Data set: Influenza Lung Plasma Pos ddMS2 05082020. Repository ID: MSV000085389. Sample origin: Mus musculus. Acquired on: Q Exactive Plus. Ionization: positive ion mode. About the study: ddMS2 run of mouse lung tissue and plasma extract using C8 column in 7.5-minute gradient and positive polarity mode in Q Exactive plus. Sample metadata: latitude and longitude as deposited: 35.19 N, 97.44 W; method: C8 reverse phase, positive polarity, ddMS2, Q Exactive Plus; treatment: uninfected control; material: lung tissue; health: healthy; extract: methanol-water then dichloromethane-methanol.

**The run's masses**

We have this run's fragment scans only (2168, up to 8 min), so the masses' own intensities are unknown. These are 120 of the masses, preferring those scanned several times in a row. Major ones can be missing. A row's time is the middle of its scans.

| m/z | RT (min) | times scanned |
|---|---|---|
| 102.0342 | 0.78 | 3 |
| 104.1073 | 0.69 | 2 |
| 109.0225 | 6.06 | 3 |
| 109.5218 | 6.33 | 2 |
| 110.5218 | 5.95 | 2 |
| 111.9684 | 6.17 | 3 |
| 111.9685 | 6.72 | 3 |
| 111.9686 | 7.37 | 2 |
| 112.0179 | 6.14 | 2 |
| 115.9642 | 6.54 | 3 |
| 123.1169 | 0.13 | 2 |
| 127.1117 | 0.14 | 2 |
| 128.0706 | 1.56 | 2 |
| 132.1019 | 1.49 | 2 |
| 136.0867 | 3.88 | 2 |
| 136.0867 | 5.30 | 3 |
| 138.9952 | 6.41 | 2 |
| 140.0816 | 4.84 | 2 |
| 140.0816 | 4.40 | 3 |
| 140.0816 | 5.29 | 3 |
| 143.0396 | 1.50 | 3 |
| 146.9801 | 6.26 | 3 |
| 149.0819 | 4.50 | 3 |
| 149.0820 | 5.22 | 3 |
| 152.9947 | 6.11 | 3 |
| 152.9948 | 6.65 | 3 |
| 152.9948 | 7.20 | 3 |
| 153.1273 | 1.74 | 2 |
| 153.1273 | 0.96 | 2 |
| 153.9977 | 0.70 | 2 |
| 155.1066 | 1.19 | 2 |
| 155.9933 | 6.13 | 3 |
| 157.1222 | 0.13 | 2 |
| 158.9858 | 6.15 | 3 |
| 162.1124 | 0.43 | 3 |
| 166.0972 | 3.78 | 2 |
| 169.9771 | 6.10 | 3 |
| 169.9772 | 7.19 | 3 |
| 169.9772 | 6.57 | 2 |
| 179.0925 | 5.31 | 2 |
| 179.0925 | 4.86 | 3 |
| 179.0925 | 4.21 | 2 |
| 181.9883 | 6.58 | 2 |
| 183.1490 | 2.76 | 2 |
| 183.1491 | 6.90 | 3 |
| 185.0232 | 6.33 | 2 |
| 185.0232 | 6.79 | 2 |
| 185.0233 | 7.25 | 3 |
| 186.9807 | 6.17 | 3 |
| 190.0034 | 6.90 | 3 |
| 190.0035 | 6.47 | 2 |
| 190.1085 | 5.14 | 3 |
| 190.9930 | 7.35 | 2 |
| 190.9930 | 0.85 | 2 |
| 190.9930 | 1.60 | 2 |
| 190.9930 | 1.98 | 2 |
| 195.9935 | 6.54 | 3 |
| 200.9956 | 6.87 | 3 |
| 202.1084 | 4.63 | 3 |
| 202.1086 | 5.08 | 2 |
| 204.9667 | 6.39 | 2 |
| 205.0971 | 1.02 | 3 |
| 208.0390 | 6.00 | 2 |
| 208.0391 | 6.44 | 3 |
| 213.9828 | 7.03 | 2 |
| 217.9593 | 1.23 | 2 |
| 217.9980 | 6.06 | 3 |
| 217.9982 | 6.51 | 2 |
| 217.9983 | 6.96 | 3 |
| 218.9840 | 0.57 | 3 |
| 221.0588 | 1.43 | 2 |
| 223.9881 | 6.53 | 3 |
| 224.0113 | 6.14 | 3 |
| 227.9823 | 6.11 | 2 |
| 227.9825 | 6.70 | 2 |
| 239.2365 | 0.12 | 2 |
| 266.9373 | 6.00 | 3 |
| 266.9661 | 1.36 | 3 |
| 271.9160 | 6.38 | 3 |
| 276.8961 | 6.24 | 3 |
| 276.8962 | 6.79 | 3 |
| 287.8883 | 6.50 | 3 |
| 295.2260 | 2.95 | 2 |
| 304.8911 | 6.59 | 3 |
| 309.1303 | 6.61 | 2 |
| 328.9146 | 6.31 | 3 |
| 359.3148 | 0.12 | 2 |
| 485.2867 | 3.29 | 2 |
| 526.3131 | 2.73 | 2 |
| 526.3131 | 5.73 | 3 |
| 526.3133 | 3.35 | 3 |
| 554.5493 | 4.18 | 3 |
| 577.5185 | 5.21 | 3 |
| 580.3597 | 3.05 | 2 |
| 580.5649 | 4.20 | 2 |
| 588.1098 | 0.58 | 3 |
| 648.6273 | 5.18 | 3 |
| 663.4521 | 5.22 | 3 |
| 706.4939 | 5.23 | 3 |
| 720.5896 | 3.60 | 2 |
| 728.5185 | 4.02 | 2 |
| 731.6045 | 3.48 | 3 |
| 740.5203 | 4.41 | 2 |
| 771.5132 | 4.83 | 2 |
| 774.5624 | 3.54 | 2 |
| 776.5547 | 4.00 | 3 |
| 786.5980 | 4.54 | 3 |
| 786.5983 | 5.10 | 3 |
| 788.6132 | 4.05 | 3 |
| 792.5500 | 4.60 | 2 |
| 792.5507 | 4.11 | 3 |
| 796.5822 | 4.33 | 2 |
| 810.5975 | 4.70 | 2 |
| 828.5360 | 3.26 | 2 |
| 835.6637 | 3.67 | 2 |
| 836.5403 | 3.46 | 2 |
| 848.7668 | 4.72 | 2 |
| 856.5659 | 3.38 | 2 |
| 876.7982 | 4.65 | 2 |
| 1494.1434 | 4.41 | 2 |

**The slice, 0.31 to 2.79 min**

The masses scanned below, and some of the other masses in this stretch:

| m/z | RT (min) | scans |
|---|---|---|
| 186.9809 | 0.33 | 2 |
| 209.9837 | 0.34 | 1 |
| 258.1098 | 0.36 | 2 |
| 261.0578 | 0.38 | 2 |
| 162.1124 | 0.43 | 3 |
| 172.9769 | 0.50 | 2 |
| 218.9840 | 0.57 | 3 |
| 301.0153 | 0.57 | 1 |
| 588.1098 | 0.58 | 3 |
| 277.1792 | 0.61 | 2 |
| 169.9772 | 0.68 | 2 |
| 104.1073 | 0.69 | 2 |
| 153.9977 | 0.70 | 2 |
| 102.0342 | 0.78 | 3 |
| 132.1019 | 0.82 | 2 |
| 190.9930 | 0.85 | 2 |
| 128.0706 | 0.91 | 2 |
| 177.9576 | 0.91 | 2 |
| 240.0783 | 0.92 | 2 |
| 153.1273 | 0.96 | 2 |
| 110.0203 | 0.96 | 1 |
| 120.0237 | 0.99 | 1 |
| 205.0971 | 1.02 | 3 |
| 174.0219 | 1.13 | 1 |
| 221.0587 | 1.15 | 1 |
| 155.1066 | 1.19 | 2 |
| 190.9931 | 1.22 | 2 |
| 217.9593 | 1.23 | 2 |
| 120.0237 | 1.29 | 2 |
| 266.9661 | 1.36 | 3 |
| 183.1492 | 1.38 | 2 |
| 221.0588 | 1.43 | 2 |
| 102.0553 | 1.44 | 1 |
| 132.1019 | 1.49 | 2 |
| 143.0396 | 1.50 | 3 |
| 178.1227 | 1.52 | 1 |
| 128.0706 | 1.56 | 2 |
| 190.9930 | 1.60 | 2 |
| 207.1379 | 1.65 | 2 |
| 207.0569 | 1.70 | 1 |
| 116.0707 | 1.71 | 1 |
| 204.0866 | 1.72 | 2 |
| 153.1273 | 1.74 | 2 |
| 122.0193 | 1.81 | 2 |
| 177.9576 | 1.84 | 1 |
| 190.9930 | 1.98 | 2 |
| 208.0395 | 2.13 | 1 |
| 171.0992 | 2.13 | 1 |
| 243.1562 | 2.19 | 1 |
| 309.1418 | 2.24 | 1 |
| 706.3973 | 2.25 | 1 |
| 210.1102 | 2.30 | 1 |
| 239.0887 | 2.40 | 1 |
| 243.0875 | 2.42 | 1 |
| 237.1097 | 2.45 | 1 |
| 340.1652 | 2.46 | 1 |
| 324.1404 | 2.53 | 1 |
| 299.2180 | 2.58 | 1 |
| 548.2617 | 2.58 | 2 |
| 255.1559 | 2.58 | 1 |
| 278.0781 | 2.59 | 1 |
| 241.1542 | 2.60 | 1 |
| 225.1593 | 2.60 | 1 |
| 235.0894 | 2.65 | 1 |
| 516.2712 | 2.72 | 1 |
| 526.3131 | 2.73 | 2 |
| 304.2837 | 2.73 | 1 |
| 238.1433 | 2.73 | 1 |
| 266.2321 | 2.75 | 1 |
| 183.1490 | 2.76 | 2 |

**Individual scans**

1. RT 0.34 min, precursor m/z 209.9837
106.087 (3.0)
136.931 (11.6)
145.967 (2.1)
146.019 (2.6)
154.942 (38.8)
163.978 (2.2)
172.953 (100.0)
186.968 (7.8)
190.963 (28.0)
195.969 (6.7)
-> Reads as inorganic or metal-containing ion. (p = 0.80)

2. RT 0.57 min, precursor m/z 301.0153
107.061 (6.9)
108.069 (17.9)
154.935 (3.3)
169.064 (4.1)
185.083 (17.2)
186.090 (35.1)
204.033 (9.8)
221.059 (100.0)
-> Precursor loses SO3 to 221.059. Ranked ion formulas (unconfirmed): C10H10ClN4O3S+ 0.39. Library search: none.

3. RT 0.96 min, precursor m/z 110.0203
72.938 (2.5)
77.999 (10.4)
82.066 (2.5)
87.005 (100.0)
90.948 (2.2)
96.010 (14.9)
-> Reads as inorganic or metal-containing ion. A better scan would help confirm this. (p = 0.90)

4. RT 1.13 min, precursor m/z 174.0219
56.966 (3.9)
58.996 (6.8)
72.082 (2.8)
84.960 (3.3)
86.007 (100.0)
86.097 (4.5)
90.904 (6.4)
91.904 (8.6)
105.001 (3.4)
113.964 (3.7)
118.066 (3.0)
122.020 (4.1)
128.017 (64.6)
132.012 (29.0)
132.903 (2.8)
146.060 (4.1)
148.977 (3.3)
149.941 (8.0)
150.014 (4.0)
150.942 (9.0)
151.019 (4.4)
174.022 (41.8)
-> Precursor loses C2H2O to 132.012, CH2O2 to 128.017. Best ion formula, uncertain: C6H8NO3S+. Another ion of the same compound would help confirm this. (p = 0.88)

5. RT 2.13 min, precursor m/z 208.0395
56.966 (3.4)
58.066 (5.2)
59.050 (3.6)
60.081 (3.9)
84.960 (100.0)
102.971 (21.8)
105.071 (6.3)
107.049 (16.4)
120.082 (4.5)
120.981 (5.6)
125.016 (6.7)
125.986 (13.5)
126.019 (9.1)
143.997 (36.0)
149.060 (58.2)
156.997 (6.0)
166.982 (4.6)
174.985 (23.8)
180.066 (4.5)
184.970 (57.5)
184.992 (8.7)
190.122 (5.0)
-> Reads as inorganic or metal-containing ion. (p = 0.80)

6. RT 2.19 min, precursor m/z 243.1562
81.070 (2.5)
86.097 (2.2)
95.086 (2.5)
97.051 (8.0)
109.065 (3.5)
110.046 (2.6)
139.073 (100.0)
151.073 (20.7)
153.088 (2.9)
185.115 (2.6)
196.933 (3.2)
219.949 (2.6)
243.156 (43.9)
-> By mass alone: 97.051 C3H5N4+. Ranked ion formulas (unconfirmed): C9H19N6O2+ 0.08. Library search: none.

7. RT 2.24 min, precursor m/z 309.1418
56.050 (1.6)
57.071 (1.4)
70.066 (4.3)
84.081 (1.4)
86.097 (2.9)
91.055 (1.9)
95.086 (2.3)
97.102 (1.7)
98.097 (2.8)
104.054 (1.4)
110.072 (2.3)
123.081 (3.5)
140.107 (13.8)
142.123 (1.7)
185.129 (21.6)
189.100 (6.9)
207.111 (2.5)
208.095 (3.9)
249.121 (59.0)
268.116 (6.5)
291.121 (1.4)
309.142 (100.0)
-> Precursor loses C2H4O2 to 249.121. By mass alone: 123.081 C8H11O+, 70.066 C4H8N+. No formula scored well. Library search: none.

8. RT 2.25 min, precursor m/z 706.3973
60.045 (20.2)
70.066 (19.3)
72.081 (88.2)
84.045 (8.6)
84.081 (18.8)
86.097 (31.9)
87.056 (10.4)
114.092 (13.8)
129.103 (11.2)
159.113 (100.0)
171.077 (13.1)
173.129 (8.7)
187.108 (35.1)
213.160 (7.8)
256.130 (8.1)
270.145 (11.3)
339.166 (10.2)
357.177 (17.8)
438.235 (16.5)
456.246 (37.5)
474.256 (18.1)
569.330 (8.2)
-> Assigned product ions: 159.113 C7H15N2O2+, 72.081 C4H10N+. Ion C30H56N7O12+, likely [M+H]+ of C30H55N7O12; structure open. (p = 0.75).
Chance of each structure for C30H55N7O12 [M+H]+:
  0.17 CC(C)CC(NC(=O)C(NC(=O)C(CO)NC(=O)C(NC(=O)C(NC(=O)C(N)CO)C(C)C)C(C)O)C(C)C)C(=O)NC(C(=O)O)C(C)O (in silico)
  0.83 none of these

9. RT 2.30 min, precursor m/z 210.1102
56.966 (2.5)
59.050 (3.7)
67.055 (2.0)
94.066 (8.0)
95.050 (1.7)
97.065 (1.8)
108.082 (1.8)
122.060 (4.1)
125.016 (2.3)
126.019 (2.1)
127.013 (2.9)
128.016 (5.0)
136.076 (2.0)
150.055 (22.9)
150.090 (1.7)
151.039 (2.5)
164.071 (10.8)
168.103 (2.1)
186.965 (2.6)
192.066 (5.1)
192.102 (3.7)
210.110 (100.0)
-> Precursor loses C2H6O to 164.071, C3H9N to 151.039. Best ion formula, uncertain: C9H17NNaO3+. Another ion of the same compound would help confirm this.

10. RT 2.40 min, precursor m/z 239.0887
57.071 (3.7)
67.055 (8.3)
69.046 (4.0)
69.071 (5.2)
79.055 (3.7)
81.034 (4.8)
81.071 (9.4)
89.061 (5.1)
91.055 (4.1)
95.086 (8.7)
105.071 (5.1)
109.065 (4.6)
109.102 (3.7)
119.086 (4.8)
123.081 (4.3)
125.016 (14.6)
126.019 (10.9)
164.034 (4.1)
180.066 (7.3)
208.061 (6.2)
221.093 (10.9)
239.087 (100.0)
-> By mass alone: 95.086 C7H11+, 89.061 C4H9O2+, 81.071 C6H9+, 69.071 C5H9+, 67.055 C5H7+. No formula scored well. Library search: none.

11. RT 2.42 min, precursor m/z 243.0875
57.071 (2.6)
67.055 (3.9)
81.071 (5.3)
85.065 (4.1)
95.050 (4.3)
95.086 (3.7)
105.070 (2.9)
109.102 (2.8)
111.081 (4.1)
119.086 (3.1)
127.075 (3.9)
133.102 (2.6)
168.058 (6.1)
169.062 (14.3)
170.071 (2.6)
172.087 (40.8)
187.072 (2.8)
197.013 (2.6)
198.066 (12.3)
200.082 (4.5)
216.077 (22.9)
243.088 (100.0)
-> Precursor loses HCN to 216.077, HNCO to 200.082, CH3NO to 198.066, C2H5NO2 to 168.058. [M+H]+ of C12H10N4O2, probably lumichrome, Cc1cc2nc3[nH]c(=O)[nH]c(=O)c3nc2cc1C. (p = 0.77). Likely class: Pteridines and derivatives.
Chance of each structure for C12H10N4O2 [M+H]+:
  0.77 lumichrome, Cc1cc2nc3[nH]c(=O)[nH]c(=O)c3nc2cc1C
  0.06 Cc1cc2nc3[nH]c(=O)c(=O)[nH]c3nc2cc1C
  0.03 8,9-dimethyl-1H-pyrimido[5,4-c]cinnoline-2,4-dione, Cc1cc2nnc3c(=O)[nH]c(=O)[nH]c3c2cc1C
  0.14 none of these

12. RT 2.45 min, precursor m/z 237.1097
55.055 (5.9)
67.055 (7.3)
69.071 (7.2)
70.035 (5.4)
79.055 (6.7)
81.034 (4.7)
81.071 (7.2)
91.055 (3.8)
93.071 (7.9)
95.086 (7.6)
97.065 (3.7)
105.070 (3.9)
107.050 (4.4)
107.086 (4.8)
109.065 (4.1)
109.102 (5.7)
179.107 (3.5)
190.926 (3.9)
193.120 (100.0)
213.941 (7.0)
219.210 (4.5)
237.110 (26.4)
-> Precursor loses CO2 to 193.120. Best ion formula, uncertain: C11H18NaO4+. Another ion of the same compound would help confirm this. (p = 0.89)

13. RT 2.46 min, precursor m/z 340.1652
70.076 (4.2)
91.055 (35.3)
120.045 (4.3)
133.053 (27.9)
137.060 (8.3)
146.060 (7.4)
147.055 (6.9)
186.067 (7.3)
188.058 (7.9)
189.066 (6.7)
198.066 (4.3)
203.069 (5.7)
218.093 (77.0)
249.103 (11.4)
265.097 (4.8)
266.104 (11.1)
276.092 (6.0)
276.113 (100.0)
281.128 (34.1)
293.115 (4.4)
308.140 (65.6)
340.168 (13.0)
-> Precursor loses C3H9NO2 to 249.103. Assigned ions: 308.140 C18H18N3O2+, 276.113 C17H14N3O+, 218.093 C11H12N3O2+, 91.055 C7H7+. Best ion formula, uncertain: C19H22N3O3+. (p = 0.69)

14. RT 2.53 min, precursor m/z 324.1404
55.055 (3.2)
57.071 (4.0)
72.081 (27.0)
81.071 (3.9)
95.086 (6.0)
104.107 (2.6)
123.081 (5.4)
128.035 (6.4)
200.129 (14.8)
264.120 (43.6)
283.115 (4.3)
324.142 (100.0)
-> Precursor loses C2H4O2 to 264.120. Ion C14H23NNaO6+, likely [M+Na]+ of C14H23NO6; structure open. A better scan would help confirm this. (p = 0.85)

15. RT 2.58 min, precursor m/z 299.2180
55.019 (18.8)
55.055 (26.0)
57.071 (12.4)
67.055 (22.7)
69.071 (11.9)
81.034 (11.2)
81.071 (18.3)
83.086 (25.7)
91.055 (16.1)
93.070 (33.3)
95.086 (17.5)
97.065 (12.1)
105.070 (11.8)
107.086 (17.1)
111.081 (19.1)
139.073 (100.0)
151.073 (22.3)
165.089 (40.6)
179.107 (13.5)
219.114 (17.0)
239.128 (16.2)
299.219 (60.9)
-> By mass alone: 93.070 C7H9+, 83.086 C6H11+, 67.055 C5H7+, 55.055 C4H7+, 55.019 C3H3O+. No formula scored well. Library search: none.

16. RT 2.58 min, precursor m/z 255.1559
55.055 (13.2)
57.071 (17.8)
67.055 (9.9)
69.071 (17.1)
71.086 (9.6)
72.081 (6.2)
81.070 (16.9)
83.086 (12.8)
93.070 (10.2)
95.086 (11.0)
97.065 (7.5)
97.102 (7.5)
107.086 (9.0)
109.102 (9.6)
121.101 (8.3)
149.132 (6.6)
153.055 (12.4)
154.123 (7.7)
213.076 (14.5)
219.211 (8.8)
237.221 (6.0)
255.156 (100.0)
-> By mass alone: 83.086 C6H11+, 71.086 C5H11+, 69.071 C5H9+, 57.071 C4H9+, 55.055 C4H7+. No formula scored well. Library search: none.

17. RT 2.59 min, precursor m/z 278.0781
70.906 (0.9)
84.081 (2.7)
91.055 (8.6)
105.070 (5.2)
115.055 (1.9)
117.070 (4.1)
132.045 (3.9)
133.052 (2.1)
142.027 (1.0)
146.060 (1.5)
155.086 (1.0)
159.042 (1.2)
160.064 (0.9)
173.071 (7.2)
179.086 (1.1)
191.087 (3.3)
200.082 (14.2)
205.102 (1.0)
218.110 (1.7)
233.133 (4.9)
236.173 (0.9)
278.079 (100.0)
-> Assigned ions: 191.087 C15H11+, 132.045 C8H6NO+, 117.070 C9H9+, 115.055 C9H7+, 105.070 C8H9+, 91.055 C7H7+. Best ion formula, uncertain: C15H13NNaO3+.

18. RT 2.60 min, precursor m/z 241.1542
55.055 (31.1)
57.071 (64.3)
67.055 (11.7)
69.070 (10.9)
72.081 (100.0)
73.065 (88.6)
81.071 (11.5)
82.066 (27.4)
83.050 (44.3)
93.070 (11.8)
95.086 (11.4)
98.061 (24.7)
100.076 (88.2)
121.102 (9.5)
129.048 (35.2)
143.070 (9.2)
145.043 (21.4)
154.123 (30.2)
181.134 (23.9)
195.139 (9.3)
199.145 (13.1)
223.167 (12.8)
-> Precursor loses C2H2O to 199.145, C2H4O2 to 181.134. Assigned product ions: 100.076 C5H10NO+, 83.050 C5H7O+, 73.065 C4H9O+, 72.081 C4H10N+, 57.071 C4H9+, 55.055 C4H7+. Best ion formula, uncertain: C12H21N2O3+. (p = 0.88)

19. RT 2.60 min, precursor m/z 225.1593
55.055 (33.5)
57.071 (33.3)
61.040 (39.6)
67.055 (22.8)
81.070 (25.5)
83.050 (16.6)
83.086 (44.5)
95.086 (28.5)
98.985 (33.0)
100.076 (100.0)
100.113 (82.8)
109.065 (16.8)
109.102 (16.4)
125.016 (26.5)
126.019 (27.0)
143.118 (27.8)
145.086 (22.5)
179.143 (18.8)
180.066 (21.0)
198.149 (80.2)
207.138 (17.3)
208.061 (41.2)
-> Precursor loses HCN to 198.149. Best ion formula, uncertain: C12H21N2O2+. Another ion of the same compound would help confirm this. (p = 0.64)

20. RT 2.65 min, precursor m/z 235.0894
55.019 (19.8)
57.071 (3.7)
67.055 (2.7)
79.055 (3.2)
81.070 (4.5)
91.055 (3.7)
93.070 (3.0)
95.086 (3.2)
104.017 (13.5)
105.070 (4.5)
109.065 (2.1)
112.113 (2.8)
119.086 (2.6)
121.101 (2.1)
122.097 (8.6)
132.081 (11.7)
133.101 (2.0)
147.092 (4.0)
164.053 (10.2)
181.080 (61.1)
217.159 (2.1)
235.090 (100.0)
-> Assigned product ions: 181.080 C9H13N2S+, 55.019 C3H3O+. Ion C12H15N2OS+, likely [M+H]+ of C12H14N2OS; structure open. (p = 0.71).
Chance of each structure for C12H14N2OS [M+H]+:
  0.28 2-(2,6-dimethylphenyl)imino-1,3-thiazinan-4-one, Cc1cccc(C)c1N=C1NC(=O)CCS1
  0.18 2-(2,4-dimethylphenyl)imino-1,3-thiazinan-4-one, Cc1ccc(N=C2NC(=O)CCS2)c(C)c1
  0.54 none of these

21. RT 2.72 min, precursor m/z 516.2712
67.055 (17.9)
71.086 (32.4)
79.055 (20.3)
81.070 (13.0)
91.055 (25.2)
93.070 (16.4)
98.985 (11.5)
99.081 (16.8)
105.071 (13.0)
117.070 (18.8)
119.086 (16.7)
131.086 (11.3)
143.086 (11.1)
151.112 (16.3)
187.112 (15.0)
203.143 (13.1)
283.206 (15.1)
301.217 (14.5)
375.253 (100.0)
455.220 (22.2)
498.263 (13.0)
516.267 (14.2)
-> Precursor loses H2O to 498.263. Assigned product ions: 91.055 C7H7+, 71.086 C5H11+. Composition C25H43NO8P+; not identified further. (p = 0.92) Likely class: Glycerophospholipids.

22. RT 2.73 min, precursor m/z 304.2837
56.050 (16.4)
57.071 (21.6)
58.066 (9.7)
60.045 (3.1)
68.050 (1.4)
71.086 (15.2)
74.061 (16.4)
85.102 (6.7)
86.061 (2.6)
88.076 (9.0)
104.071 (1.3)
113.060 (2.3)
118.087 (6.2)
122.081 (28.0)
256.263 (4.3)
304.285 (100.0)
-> Assigned ions: 122.081 C4H12NO3+, 57.071 C4H9+. Ion C17H38NO3+, likely [M+H]+ of C17H37NO3; structure open. (p = 0.83). Likely class: Organonitrogen compounds.
Chance of each structure for C17H37NO3 [M+H]+:
  0.49 N,N-bis(2-hydroxyethyl)tridecan-1-amine oxide, CCCCCCCCCCCCC[N+]([O-])(CCO)CCO
  0.51 none of these

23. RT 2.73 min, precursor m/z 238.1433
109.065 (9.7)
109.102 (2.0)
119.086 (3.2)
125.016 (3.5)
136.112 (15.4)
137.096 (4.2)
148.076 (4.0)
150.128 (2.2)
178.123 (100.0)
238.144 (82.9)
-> Precursor loses C2H4O2 to 178.123. Ion C13H20NO3+, likely [M+H]+ of C13H19NO3; structure open. (p = 0.88)

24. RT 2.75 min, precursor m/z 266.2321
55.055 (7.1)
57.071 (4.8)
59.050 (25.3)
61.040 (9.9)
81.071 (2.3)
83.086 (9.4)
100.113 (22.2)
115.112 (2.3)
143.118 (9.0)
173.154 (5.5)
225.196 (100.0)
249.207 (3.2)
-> Composition C13H32NO4+; not identified further. A better scan would help confirm this. Much of the strong signal is not assigned to this ion.

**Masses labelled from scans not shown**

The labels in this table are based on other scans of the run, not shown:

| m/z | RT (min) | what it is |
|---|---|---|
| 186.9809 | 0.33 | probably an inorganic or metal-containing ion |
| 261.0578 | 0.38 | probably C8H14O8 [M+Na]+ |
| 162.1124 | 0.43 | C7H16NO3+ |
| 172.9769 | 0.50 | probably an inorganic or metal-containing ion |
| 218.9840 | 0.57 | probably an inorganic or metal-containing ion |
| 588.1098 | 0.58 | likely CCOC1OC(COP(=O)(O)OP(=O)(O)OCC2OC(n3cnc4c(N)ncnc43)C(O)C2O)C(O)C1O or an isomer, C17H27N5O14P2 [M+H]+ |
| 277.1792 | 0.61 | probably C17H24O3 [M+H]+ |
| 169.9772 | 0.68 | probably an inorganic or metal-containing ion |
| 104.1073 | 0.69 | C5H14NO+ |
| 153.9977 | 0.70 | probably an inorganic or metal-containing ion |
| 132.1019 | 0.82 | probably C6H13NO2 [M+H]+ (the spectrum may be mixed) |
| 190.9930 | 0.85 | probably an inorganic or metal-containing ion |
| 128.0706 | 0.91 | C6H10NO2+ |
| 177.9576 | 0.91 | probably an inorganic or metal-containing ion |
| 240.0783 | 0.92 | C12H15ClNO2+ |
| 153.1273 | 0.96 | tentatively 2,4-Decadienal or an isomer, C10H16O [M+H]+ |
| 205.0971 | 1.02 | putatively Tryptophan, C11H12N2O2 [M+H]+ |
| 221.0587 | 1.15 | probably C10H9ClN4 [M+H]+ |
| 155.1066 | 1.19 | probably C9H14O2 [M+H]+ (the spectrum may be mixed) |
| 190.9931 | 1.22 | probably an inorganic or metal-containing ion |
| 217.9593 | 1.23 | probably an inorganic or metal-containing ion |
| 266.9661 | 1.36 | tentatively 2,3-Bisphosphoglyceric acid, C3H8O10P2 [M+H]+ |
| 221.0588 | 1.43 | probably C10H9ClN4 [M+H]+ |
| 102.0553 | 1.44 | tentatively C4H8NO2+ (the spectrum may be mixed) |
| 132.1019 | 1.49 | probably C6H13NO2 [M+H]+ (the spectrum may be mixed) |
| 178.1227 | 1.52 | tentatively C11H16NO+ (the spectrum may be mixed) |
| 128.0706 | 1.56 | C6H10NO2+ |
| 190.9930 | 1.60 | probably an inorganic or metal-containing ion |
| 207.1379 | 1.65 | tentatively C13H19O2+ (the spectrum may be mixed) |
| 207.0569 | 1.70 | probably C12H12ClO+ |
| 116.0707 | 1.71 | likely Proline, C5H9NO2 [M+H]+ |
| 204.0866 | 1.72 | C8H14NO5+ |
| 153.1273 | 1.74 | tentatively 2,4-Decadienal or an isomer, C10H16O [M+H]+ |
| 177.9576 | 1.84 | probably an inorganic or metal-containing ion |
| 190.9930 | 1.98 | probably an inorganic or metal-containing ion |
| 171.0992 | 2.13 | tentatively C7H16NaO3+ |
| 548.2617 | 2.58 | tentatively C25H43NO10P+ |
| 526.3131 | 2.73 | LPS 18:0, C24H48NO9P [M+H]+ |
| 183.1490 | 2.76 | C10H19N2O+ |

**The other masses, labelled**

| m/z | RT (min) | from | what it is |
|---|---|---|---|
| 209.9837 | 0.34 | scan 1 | probably an inorganic or metal-containing ion |
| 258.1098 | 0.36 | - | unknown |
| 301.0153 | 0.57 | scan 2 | unknown |
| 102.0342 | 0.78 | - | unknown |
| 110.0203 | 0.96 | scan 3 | probably an inorganic or metal-containing ion |
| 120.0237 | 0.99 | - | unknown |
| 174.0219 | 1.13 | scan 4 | tentatively C6H8NO3S+ |
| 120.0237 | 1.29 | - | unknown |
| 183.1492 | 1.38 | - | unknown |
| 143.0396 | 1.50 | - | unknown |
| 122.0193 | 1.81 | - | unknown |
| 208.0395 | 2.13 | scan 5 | probably an inorganic or metal-containing ion |
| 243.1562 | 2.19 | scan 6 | unknown |
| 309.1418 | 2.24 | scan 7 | unknown |
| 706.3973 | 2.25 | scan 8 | probably C30H55N7O12 [M+H]+ |
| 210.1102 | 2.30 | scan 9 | tentatively C9H17NNaO3+ |
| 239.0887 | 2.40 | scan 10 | unknown |
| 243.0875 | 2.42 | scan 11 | likely lumichrome, C12H10N4O2 [M+H]+ |
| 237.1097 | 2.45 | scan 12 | tentatively C11H18NaO4+ |
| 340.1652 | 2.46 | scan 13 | tentatively C19H22N3O3+ |
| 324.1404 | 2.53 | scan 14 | probably C14H23NO6 [M+Na]+ |
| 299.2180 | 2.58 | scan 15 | unknown |
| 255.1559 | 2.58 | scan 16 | unknown |
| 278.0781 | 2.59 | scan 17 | tentatively C15H13NNaO3+ |
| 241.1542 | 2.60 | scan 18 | tentatively C12H21N2O3+ |
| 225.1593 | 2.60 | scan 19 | tentatively C12H21N2O2+ |
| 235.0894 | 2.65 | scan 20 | probably C12H14N2OS [M+H]+ |
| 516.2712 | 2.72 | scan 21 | C25H43NO8P+ |
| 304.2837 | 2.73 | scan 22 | probably C17H37NO3 [M+H]+ |
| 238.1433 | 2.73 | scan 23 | probably C13H19NO3 [M+H]+ |
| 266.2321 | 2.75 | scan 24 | probably C13H32NO4+ (the spectrum may be mixed) |